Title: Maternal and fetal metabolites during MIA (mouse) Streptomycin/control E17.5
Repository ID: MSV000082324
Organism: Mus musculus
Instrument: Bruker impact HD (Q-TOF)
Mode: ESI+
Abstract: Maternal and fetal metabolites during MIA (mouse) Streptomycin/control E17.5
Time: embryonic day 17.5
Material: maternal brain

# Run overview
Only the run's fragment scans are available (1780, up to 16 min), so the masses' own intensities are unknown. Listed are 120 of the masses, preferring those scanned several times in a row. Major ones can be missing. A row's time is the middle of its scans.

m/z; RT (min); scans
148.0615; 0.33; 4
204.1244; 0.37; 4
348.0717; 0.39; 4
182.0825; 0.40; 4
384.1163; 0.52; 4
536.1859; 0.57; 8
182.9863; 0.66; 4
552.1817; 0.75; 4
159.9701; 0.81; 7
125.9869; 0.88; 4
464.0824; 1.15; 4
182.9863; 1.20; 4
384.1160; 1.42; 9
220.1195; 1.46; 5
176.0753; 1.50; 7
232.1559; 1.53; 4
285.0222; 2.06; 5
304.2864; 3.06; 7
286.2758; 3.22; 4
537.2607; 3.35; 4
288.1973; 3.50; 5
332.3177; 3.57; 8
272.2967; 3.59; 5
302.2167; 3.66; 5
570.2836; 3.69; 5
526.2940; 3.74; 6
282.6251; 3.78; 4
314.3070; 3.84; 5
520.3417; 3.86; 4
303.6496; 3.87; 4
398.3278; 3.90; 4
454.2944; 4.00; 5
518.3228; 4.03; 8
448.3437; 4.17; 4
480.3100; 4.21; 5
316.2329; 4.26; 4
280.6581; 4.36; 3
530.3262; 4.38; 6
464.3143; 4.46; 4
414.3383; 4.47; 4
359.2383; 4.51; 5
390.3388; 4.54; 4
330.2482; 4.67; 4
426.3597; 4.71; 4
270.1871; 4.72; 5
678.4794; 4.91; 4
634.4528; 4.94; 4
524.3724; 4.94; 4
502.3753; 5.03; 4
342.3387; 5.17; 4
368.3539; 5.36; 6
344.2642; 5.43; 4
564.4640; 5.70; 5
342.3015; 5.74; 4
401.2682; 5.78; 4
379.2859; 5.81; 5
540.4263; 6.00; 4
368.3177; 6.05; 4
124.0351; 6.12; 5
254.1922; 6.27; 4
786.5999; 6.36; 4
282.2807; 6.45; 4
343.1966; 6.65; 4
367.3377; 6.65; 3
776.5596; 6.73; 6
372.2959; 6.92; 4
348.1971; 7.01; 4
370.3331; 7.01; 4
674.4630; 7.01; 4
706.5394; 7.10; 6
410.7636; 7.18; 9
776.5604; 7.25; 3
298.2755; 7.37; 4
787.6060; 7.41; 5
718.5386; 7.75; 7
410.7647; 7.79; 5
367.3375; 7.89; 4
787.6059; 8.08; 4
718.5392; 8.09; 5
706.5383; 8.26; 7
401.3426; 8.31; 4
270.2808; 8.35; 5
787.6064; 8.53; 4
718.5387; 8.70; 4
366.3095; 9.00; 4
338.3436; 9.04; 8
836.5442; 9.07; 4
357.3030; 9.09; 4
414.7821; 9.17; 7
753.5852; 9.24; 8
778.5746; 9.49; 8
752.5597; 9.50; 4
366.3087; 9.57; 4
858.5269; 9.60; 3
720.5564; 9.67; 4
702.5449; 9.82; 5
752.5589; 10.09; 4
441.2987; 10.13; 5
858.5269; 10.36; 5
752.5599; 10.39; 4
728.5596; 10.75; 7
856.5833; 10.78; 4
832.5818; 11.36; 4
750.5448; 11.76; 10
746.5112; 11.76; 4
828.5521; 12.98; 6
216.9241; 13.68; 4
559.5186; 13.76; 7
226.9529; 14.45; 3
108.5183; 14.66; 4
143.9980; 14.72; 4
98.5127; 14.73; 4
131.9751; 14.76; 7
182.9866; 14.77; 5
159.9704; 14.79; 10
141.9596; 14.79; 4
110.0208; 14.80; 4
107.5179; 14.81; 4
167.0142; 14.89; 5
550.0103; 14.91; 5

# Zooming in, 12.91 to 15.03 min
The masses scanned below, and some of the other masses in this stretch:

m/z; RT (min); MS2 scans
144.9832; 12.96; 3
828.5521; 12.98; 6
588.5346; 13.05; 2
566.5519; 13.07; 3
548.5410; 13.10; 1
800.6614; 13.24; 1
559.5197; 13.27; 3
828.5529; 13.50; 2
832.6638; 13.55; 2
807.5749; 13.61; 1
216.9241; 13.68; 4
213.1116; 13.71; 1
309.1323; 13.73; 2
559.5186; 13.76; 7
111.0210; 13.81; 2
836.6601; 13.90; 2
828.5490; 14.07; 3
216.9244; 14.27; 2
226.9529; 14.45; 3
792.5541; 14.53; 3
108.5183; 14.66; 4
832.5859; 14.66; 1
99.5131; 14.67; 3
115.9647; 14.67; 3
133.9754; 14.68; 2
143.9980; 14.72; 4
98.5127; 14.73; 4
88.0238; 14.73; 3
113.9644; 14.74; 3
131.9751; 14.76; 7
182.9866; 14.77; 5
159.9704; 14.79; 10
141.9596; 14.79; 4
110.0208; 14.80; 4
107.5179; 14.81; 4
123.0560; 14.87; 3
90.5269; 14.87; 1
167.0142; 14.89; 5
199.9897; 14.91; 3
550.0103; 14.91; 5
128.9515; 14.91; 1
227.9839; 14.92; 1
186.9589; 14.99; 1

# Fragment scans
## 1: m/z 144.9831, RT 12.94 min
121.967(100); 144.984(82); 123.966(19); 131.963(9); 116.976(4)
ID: Reads as inorganic or metal-containing ion. Confidence 0.80.

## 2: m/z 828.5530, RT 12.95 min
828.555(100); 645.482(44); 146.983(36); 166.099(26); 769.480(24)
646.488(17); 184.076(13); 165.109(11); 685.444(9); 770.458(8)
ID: Probably PC 38:6, C46H80NO8P, as [M+Na]+. Confidence 0.74.
Peaks:
  m/z 828.555 C46H80NNaO8P+ (precursor)
  m/z 769.480 C43H71NaO8P+
  m/z 685.444 C38H65NNaO6P+•
  m/z 184.076 C12H10NO+
  m/z 146.983 C2H5NaO4P+

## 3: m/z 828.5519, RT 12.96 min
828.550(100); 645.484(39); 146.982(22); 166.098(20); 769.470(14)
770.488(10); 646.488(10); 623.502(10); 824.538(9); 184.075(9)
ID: Probably PC 38:6, C46H80NO8P, as [M+Na]+. Confidence 0.74.
Peaks:
  m/z 828.550 C46H80NNaO8P+ (precursor)
  m/z 770.488 C43H72NaO8P+•
  m/z 146.982 C2H5NaO4P+

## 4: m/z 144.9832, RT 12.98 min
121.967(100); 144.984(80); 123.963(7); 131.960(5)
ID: Reads as inorganic or metal-containing ion. Confidence 0.80.

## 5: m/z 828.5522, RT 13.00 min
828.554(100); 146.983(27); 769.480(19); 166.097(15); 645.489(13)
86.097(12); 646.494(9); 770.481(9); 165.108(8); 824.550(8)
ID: Likely formula C46H80NO8P ([M+Na]+, ion C46H80NNaO8P+). Confidence 0.74. Class: Glycerophospholipids.
Peaks:
  m/z 828.554 C46H80NNaO8P+ (precursor)
  m/z 769.480 C43H71NaO8P+
  m/z 146.983 C2H5NaO4P+
  m/z 86.097 C5H12N+

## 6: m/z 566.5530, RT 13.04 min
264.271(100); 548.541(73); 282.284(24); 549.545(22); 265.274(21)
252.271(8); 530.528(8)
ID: Ion formula probably C36H72NO3+. Another ion of the same compound would help confirm this.

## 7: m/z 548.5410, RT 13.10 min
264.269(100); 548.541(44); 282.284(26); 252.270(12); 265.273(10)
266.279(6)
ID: Ion formula probably C36H70NO2+. Another ion of the same compound would help confirm this. Confidence 0.72.
Peaks:
  m/z 548.541 C36H70NO2+ (precursor)
  m/z 264.269 C18H34N+
  m/z 252.270 C17H34N+

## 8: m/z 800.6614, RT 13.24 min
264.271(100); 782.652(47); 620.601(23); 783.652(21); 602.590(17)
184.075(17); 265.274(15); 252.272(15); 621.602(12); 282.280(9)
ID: Likely formula C46H89NO9 ([M+H]+, ion C46H90NO9+). Confidence 0.99.
Peaks:
  m/z 782.652 C46H88NO8+
  m/z 621.602 C44H77O+
  m/z 620.601 C40H78NO3+
  m/z 602.590 C40H76NO2+
  m/z 282.280 C18H36NO+
  m/z 264.271 C18H34N+

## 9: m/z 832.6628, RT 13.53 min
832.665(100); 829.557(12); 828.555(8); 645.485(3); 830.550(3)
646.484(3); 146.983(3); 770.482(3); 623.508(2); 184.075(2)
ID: Ion formula probably C48H91NNaO8+.

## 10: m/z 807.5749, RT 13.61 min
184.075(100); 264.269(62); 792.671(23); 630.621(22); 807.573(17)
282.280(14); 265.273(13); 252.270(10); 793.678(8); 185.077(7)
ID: Ion formula C46H81NO8P+; adduct and structure open. The selected precursor is its M+1 isotope peak.

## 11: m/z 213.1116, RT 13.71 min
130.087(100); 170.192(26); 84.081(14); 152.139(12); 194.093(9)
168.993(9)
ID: Small ions: 84.081 C5H10N+.

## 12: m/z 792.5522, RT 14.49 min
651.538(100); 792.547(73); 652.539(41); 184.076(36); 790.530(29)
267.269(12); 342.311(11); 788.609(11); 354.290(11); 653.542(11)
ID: Formula only (level 4): ion C45H79NO8P+; adduct uncertain.
Peaks:
  m/z 792.547 C45H79NO8P+ (precursor)
  m/z 651.538 C43H71O4+
  m/z 267.269 C18H35O+
  m/z 184.076 C12H10NO+

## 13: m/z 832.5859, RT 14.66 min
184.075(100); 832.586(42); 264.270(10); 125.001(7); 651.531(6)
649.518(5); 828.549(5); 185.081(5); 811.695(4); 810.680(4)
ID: [M+H]+ of PC 40:7, C48H82NO8P (rule-based lipid annotation).
Peaks:
  m/z 832.586 C48H83NO8P+ (precursor)
  m/z 264.270 C18H34N+
  m/z 184.075 C5H15NO4P+
  m/z 125.001 C2H6O4P+

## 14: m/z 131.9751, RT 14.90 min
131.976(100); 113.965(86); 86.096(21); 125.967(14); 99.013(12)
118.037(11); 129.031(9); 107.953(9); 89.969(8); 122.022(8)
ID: Reads as inorganic or metal-containing ion. This scan alone may not settle the call. Confidence 0.73.

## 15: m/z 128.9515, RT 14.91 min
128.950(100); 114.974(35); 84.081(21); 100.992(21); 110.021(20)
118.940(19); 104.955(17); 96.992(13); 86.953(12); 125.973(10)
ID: Reads as inorganic or metal-containing ion. Confidence 0.65.

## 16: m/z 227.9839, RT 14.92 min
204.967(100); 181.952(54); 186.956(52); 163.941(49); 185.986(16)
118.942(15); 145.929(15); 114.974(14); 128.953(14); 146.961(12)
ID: Reads as inorganic or metal-containing ion. Confidence 0.80.

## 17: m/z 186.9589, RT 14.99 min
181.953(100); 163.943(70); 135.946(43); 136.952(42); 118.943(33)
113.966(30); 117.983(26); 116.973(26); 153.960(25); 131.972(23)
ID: Reads as inorganic or metal-containing ion. Confidence 0.80.

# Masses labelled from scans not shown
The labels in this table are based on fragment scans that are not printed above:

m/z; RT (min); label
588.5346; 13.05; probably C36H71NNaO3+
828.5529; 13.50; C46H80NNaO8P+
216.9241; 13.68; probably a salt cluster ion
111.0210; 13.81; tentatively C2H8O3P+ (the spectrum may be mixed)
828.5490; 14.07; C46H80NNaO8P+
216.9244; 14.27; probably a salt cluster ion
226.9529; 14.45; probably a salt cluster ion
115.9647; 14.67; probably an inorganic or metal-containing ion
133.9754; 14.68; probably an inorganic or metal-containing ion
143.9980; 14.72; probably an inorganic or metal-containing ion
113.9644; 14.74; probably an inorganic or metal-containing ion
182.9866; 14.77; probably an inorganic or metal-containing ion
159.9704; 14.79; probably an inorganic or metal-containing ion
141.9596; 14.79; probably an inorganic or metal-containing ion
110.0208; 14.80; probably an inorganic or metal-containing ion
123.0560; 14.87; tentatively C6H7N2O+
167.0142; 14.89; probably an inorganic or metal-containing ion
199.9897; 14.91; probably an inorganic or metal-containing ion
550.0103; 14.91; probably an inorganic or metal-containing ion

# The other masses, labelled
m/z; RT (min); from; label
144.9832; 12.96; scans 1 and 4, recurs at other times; probably an inorganic or metal-containing ion (perhaps background, or a peak's tail)
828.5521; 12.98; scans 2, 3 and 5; likely PC 38:6, C46H80NO8P [M+Na]+
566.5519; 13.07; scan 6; tentatively C36H72NO3+
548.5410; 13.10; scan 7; tentatively C36H70NO2+
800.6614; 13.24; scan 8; probably C46H89NO9 [M+H]+
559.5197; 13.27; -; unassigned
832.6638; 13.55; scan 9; tentatively C48H91NNaO8+
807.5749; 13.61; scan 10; perhaps an isotope peak of C46H81NO8P+
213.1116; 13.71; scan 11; unassigned
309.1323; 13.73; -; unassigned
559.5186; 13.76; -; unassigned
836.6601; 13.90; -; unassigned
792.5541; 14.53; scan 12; C45H79NO8P+
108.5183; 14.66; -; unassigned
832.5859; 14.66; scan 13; PC 40:7, C48H82NO8P [M+H]+
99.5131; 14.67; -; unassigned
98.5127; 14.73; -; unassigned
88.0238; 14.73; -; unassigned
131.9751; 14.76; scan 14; probably an inorganic or metal-containing ion
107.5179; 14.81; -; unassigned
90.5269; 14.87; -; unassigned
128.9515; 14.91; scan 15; probably an inorganic or metal-containing ion
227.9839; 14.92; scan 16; probably an inorganic or metal-containing ion
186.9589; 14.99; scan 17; probably an inorganic or metal-containing ion